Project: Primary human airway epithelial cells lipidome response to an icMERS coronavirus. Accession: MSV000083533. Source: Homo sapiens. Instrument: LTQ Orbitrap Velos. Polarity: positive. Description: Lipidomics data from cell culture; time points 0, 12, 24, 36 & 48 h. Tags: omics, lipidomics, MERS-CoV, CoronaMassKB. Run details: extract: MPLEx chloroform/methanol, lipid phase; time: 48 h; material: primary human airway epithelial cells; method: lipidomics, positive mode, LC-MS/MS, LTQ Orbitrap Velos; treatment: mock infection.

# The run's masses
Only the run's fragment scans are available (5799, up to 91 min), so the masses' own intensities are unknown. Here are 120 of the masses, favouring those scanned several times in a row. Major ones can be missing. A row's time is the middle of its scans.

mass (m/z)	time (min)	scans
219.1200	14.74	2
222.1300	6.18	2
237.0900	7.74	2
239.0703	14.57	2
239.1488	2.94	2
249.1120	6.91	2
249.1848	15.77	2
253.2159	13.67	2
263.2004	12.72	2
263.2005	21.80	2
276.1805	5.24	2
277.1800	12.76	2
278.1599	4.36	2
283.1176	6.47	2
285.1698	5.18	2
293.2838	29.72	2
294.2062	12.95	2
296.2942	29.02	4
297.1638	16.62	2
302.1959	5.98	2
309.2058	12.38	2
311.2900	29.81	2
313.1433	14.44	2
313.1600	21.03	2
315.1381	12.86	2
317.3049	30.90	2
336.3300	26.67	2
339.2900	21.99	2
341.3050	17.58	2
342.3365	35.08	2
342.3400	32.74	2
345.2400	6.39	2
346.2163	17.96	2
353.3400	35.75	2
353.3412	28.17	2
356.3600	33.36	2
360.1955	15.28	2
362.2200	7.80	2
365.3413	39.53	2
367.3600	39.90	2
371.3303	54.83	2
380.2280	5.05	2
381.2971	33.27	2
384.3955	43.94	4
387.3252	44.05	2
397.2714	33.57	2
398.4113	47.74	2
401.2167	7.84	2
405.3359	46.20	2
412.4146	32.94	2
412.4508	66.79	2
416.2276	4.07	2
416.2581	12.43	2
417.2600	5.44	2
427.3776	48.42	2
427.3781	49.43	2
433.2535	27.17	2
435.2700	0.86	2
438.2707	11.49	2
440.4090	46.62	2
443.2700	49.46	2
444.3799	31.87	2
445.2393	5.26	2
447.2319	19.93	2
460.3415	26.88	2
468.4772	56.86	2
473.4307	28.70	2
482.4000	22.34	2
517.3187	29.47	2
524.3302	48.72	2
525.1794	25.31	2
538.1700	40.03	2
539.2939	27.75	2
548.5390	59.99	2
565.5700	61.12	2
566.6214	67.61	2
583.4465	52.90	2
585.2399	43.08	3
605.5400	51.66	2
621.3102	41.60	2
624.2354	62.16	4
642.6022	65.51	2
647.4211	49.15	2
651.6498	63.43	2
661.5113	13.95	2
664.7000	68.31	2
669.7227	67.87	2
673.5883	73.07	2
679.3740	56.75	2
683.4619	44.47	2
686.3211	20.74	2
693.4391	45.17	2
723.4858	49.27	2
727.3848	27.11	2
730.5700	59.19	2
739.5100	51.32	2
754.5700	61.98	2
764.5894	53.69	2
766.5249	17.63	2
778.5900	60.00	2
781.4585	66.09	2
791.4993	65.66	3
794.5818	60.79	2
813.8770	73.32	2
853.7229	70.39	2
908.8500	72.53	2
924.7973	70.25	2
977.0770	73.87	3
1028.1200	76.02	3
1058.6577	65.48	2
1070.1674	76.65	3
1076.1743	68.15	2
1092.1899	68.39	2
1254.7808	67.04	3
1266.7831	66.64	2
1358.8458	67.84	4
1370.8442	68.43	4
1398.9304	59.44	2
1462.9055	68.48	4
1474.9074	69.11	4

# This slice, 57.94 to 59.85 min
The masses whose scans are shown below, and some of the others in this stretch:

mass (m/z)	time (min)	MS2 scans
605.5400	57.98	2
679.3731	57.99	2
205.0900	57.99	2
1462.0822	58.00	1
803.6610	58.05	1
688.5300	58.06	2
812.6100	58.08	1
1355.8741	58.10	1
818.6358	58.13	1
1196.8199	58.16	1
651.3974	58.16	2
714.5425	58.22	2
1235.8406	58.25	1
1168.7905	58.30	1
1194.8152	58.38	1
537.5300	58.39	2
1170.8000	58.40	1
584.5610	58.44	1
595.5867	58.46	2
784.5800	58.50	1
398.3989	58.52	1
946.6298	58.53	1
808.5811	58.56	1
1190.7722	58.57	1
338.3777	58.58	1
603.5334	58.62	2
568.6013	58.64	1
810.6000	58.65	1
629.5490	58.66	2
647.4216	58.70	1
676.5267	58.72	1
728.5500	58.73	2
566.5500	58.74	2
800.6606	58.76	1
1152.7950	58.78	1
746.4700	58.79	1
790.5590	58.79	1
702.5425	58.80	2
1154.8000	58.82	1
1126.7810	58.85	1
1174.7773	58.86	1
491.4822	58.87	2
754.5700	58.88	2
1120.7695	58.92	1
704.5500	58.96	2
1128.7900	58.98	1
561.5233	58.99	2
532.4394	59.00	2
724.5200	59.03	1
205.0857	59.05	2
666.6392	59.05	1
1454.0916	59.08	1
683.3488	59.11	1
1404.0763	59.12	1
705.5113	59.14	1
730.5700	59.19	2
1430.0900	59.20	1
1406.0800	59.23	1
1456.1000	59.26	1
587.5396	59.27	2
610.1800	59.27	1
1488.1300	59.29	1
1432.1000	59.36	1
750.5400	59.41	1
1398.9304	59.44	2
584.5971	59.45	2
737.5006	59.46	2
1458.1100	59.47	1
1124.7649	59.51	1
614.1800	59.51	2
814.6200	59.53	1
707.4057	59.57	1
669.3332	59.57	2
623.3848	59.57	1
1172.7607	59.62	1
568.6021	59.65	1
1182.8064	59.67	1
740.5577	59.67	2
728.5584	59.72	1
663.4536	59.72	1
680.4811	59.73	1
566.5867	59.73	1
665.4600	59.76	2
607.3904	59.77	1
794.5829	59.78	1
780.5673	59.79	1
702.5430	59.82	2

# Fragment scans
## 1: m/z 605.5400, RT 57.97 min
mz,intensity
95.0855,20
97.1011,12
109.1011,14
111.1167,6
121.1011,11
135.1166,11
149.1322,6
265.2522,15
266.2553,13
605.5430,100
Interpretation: Low-mass fragments fit 149.1322 C11H17+, 135.1166 C10H15+, 121.1011 C9H13+, 111.1167 C8H15+, 109.1011 C8H13+, 97.1011 C7H13+, 95.0855 C7H11+. No formula scored well. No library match.

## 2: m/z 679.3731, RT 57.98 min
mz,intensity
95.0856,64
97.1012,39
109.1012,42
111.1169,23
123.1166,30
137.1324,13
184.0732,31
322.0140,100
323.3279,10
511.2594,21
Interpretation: Low-mass fragments fit 137.1324 C10H17+, 123.1166 C9H15+, 111.1169 C8H15+, 109.1012 C8H13+, 97.1012 C7H13+, 95.0856 C7H11+. No formula scored well. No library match.

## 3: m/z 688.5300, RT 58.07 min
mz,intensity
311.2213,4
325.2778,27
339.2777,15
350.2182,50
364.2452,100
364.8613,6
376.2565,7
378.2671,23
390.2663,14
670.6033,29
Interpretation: The ion is C38H75NO7P+. This scan alone may not settle the call.

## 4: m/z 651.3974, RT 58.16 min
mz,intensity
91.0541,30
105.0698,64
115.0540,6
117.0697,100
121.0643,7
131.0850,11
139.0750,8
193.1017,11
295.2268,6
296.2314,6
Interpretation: Low-mass fragments fit 131.0850 C10H11+, 117.0697 C9H9+, 115.0540 C9H7+, 105.0698 C8H9+, 91.0541 C7H7+. Often a marker: 91.0541 (benzyl or tropylium); isomers are possible. Ranked ion formulas (unconfirmed): C32H59O13+ 0.10. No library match.

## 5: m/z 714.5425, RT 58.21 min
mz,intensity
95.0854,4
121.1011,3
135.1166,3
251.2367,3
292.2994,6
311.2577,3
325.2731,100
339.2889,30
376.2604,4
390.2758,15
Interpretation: C40H77NO7P+; most likely C40H76NO7P as [M+H]+. No structure assigned.
Fragment ions:
- 390.2758: C20H41NO4P+
- 376.2604: C19H39NO4P+
- 339.2889: C21H39O3+
- 325.2731: C20H37O3+
- 292.2994: C20H38N+

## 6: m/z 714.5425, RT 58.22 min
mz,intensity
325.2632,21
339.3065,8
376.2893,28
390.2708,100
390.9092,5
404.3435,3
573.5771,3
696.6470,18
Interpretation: The ion is C40H77NO7P+. This scan alone may not settle the call.

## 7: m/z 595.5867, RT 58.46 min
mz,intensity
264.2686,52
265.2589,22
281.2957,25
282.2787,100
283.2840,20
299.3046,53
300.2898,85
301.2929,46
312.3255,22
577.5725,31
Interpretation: Ranked ion formulas (unconfirmed): C36H75N4O2+ 0.16. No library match.

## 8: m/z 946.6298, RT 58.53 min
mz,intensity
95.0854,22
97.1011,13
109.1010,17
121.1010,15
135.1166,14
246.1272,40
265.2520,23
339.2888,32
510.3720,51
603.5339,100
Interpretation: Low-mass fragments fit 135.1166 C10H15+, 121.1010 C9H13+, 109.1010 C8H13+, 97.1011 C7H13+, 95.0854 C7H11+. No formula scored well. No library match.

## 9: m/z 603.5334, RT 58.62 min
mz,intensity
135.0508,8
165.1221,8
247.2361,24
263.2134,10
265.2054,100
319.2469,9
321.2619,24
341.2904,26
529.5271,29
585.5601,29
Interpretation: Ion formula probably C39H71O4+. Some main peaks are unassigned, so the spectrum may be mixed.

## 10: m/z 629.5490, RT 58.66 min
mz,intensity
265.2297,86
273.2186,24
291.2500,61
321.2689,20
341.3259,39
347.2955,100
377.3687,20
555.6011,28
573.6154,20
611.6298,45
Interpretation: Ion formula probably C41H73O4+. Some main peaks are unassigned, so the spectrum may be mixed.

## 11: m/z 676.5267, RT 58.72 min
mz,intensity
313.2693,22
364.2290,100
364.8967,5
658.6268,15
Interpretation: Ion formula probably C37H75NO7P+.

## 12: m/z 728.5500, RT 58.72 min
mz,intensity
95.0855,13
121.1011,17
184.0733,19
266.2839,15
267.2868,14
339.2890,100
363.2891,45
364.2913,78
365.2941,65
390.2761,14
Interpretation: Low-mass fragments fit 121.1011 C9H13+, 95.0855 C7H11+. No formula scored well. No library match.

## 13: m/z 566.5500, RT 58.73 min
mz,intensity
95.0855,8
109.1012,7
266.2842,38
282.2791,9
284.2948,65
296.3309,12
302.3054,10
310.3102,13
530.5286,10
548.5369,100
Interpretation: C36H72NO3+; most likely C36H71NO3 as [M+H]+. No structure assigned.
Fragment ions:
- 548.5369: C36H70NO2+ (loss of H2O)
- 530.5286: C36H68NO+ (loss of 2 H2O)
- 310.3102: C20H40NO+
- 302.3054: C18H40NO2+
- 296.3309: C20H42N+
- 284.2948: C18H38NO+
- 282.2791: C18H36NO+
- 266.2842: C18H36N+
- 109.1012: C8H13+
- 95.0855: C7H11+

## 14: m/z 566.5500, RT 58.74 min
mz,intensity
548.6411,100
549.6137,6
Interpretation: Ion formula probably C36H72NO3+. Some main peaks are unassigned, so the spectrum may be mixed.

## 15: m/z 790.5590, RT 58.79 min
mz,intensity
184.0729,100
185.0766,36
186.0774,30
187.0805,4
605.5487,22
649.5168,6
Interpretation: Tentatively the lipid PS 36:1 (C42H80NO10P, [M+H]+). The call may need more than this one scan.
Fragment ions:
- 649.5168: C36H74O7P+
- 605.5487: C39H73O4+
- 184.0729: C5H15NO4P+

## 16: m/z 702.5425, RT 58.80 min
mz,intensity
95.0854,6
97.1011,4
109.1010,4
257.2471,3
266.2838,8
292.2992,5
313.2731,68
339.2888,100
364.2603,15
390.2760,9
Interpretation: The ion is C39H77NO7P+. Class: Glycerophospholipids.
Fragment ions:
- 390.2760: C20H41NO4P+
- 364.2603: C18H39NO4P+
- 339.2888: C21H39O3+
- 313.2731: C19H37O3+
- 292.2992: C20H38N+
- 266.2838: C18H36N+
- 95.0854: C7H11+

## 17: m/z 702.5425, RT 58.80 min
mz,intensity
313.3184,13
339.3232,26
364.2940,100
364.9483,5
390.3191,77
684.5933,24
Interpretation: The ion is C39H77NO7P+. This scan alone may not settle the call.

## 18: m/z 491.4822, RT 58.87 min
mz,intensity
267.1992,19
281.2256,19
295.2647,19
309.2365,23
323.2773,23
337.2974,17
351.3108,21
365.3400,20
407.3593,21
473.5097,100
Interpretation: Ion formula probably C33H63O2+. This scan alone may not settle the call. Some main peaks are unassigned, so the spectrum may be mixed.

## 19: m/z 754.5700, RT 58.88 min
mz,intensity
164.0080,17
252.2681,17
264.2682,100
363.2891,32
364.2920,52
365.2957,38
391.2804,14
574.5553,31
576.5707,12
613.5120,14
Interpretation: No formula scored well. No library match.

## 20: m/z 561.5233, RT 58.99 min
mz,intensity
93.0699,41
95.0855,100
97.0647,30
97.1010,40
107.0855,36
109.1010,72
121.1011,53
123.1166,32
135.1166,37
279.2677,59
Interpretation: C37H69O3+; most likely C37H68O3 as [M+H]+. No structure assigned.
Fragment ions:
- 279.2677: C19H35O+
- 135.1166: C10H15+
- 123.1166: C9H15+
- 121.1011: C9H13+
- 109.1010: C8H13+
- 107.0855: C8H11+
- 97.1010: C7H13+
- 97.0647: C6H9O+
- 95.0855: C7H11+
- 93.0699: C7H9+

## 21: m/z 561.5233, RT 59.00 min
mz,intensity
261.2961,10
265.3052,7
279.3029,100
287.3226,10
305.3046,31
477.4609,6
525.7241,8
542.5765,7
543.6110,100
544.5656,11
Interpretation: Ion formula probably C37H69O3+. This scan alone may not settle the call.

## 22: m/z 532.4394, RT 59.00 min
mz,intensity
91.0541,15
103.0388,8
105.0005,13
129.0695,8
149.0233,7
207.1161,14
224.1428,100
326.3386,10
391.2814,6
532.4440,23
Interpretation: Ranked ion formulas (unconfirmed): C30H62NO4S+ 0.59. The first would be C30H61NO4S as [M+H]+. Assuming C30H62NO4S+: fragment formulas: 129.0695 C10H9+, 105.0005 C3H5O2S+, 103.0388 C4H7O3+, 91.0541 C7H7+. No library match.

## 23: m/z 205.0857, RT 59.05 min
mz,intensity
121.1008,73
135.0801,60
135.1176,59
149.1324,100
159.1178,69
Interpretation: Ion formula probably C12H13O3+. The call may need more than this one scan.

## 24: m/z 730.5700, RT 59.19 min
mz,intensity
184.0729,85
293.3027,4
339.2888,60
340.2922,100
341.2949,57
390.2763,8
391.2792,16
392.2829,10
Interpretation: The ion is best explained as C41H81NO7P+.
Fragment ions:
- 390.2763: C20H41NO4P+
- 339.2888: C21H39O3+
- 184.0729: C5H15NO4P+

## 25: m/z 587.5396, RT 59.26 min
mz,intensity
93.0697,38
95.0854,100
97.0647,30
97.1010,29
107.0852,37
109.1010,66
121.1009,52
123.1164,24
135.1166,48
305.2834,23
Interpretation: Ion formula probably C39H71O3+.
Fragment ions:
- 305.2834: C21H37O+
- 135.1166: C10H15+
- 123.1164: C9H15+
- 121.1009: C9H13+
- 109.1010: C8H13+
- 107.0852: C8H11+
- 97.1010: C7H13+
- 97.0647: C6H9O+
- 95.0854: C7H11+
- 93.0697: C7H9+

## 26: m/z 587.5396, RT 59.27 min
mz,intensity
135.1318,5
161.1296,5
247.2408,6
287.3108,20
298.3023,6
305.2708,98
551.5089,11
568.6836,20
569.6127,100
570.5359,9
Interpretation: Ion formula probably C39H71O3+. This scan alone may not settle the call. Some main peaks are unassigned, so the spectrum may be mixed.

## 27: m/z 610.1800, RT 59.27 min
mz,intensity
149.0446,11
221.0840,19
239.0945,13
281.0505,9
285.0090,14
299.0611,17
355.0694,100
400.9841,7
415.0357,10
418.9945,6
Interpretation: Likely siloxane background ion. This scan alone may not settle the call.

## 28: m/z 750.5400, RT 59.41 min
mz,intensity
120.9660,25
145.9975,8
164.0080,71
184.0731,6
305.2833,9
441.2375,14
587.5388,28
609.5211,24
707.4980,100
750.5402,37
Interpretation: Precursor loses C2H8NO4P to 609.5211. Ranked ion formulas (unconfirmed): C41H78NNaO7P+ 0.21. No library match. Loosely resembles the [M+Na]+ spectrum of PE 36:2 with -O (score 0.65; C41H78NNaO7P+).

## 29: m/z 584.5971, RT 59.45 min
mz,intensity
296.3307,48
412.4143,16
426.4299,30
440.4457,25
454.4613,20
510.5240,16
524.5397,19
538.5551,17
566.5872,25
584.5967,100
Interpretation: Formula only (level 4): C37H77NO3, [M+H]+.
Fragment ions:
- 584.5967: C37H78NO3+ precursor
- 566.5872: C37H76NO2+ (loss of H2O)
- 538.5551: C35H72NO2+ (loss of C2H6O)
- 524.5397: C34H70NO2+ (loss of C3H8O)
- 510.5240: C33H68NO2+ (loss of C4H10O)
- 454.4613: C29H60NO2+
- 440.4457: C28H58NO2+
- 426.4299: C27H56NO2+
- 412.4143: C26H54NO2+
- 296.3307: C20H42N+

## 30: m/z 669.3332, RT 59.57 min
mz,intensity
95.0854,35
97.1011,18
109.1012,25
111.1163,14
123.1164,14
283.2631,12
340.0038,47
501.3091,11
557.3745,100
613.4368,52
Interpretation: Low-mass fragments fit 123.1164 C9H15+, 111.1163 C8H15+, 109.1012 C8H13+, 97.1011 C7H13+, 95.0854 C7H11+. No formula scored well. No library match.

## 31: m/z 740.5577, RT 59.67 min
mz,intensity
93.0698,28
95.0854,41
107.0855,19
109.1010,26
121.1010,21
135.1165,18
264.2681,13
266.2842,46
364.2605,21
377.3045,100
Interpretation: The ion is C42H79NO7P+.
Fragment ions:
- 377.3045: C24H41O3+
- 364.2605: C18H39NO4P+
- 266.2842: C18H36N+
- 264.2681: C18H34N+
- 135.1165: C10H15+
- 121.1010: C9H13+
- 109.1010: C8H13+
- 107.0855: C8H11+
- 95.0854: C7H11+
- 93.0698: C7H9+

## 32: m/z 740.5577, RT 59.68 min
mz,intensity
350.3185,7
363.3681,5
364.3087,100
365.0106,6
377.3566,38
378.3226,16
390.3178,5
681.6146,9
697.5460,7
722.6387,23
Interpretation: The ion is C42H79NO7P+. This scan alone may not settle the call.

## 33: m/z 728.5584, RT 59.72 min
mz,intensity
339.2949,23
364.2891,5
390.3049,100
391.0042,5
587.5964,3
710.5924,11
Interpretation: Tentatively the lipid PE 36:1 (C41H80NO8P, [M+H-H2O]+). This scan alone may not settle the call.

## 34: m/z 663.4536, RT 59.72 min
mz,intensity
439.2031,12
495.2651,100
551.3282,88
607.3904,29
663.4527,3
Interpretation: [M+H]+ of C42H63O4P, probably Tris(2,4-di-tert-butylphenyl)phosphate, CC(C)(C)c1ccc(OP(=O)(Oc2ccc(C(C)(C)C)cc2C(C)(C)C)Oc2ccc(C(C)(C)C)cc2C(C)(C)C)c(C(C)(C)C)c1. Class: Organic phosphoric acids and derivatives.
Fragment ions:
- 663.4527: C42H64O4P+ precursor
- 607.3904: C38H56O4P+ (loss of C4H8)
- 551.3282: C34H48O4P+
- 495.2651: C30H40O4P+
- 439.2031: C26H32O4P+
Structure candidates for C42H63O4P [M+H]+, most likely first:
- Tris(2,4-di-tert-butylphenyl)phosphate, CC(C)(C)c1ccc(OP(=O)(Oc2ccc(C(C)(C)C)cc2C(C)(C)C)Oc2ccc(C(C)(C)C)cc2C(C)(C)C)c(C(C)(C)C)c1 80%
- tris(3,5-ditert-butylphenyl) phosphate, CC(C)(C)c1cc(OP(=O)(Oc2cc(C(C)(C)C)cc(C(C)(C)C)c2)Oc2cc(C(C)(C)C)cc(C(C)(C)C)c2)cc(C(C)(C)C)c1 4%
- something else 16%

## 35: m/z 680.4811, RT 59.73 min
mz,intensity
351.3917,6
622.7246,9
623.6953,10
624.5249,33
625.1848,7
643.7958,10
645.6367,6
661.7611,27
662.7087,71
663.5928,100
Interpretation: Ion formula probably C42H67NO4P+. Another ion of the same compound would help confirm this. Some main peaks are unassigned, so the spectrum may be mixed.

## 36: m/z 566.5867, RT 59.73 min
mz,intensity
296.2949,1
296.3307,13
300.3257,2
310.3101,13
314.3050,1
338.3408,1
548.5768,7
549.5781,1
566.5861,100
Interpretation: C37H76NO2+; most likely C37H75NO2 as [M+H]+. No structure assigned.
Fragment ions:
- 566.5861: C37H76NO2+ precursor
- 548.5768: C37H74NO+ (loss of H2O)
- 338.3408: C22H44NO+
- 314.3050: C19H40NO2+
- 310.3101: C20H40NO+
- 300.3257: C19H42NO+
- 296.3307: C20H42N+
- 296.2949: C19H38NO+

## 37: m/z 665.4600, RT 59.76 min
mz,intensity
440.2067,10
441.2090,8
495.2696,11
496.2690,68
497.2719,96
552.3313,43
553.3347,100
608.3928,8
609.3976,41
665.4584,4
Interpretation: Ion formula probably C42H64O4P+. The selected precursor is its M+2 isotope peak.

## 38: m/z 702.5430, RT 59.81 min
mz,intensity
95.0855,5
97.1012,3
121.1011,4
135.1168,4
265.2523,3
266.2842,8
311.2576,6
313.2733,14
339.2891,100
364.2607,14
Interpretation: C39H77NO7P+; most likely C39H76NO7P as [M+H]+. No structure assigned.
Fragment ions:
- 364.2607: C18H39NO4P+
- 339.2891: C21H39O3+
- 313.2733: C19H37O3+
- 311.2576: C19H35O3+
- 266.2842: C18H36N+
- 95.0855: C7H11+

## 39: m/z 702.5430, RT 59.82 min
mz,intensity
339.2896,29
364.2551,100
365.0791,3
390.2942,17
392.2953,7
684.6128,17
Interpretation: The ion is C39H77NO7P+.

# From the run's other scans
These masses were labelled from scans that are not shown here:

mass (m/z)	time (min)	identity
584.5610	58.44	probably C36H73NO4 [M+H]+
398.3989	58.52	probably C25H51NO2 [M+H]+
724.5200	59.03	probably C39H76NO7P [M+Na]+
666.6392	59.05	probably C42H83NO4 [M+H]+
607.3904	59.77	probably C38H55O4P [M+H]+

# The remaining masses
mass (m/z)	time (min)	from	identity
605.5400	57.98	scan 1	unknown
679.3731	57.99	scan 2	unknown
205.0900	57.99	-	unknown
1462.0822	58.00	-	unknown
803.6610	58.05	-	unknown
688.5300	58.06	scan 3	probably C38H75NO7P+
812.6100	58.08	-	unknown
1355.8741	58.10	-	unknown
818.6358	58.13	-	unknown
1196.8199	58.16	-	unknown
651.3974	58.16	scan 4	unknown
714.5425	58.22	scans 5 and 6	probably C40H76NO7P [M+H]+
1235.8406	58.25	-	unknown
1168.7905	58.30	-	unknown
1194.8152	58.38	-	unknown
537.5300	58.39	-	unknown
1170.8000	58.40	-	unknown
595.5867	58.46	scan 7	unknown
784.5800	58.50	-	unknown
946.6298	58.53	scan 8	unknown
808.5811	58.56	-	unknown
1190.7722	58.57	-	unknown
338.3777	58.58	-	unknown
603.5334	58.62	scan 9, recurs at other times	tentatively C39H71O4+ (the spectrum may be mixed) (perhaps background, or a peak's tail)
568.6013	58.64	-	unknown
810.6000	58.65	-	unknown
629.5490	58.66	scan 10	tentatively C41H73O4+ (the spectrum may be mixed)
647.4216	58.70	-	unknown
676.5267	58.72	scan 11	tentatively C37H75NO7P+
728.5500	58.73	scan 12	unknown
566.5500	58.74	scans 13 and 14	probably C36H71NO3 [M+H]+
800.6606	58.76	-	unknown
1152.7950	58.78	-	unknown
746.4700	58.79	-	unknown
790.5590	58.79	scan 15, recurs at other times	tentatively PS 36:1, C42H80NO10P [M+H]+ (perhaps background, or a peak's tail)
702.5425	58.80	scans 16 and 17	C39H77NO7P+
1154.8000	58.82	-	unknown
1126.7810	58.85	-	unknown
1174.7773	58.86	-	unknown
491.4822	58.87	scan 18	tentatively C33H63O2+ (the spectrum may be mixed)
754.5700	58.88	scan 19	unknown
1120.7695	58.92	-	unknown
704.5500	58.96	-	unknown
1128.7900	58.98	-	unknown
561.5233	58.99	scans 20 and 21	probably C37H68O3 [M+H]+
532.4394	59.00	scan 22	unknown
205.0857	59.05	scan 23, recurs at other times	tentatively C12H13O3+ (perhaps background, or a peak's tail)
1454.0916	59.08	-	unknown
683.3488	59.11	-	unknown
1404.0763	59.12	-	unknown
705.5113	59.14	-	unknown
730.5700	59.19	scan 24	C41H81NO7P+
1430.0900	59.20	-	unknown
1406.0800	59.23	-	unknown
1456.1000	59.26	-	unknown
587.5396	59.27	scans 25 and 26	tentatively C39H71O3+
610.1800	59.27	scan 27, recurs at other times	probably a siloxane background ion (perhaps background, or a peak's tail)
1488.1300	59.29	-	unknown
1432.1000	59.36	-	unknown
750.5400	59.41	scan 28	unknown
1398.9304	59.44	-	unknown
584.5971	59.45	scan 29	probably C37H77NO3 [M+H]+
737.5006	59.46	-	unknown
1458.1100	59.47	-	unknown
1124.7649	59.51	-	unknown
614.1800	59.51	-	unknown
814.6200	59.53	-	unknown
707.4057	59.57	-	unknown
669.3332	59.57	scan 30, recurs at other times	unknown (perhaps background, or a peak's tail)
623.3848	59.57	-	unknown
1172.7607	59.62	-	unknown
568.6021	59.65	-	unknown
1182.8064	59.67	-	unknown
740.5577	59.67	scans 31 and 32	C42H79NO7P+
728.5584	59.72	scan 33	tentatively PE 36:1, C41H80NO8P [M+H-H2O]+
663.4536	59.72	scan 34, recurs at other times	likely Tris(2,4-di-tert-butylphenyl)phosphate, C42H63O4P [M+H]+, usually a lab contaminant (perhaps background, or a peak's tail)
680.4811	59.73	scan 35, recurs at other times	tentatively C42H67NO4P+ (the spectrum may be mixed) (perhaps background, or a peak's tail)
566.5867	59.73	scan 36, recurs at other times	probably C37H75NO2 [M+H]+ (perhaps background, or a peak's tail)
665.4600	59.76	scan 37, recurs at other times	perhaps an isotope peak of C42H64O4P+ (perhaps background, or a peak's tail)
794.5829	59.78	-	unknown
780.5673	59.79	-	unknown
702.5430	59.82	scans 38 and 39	probably C39H76NO7P [M+H]+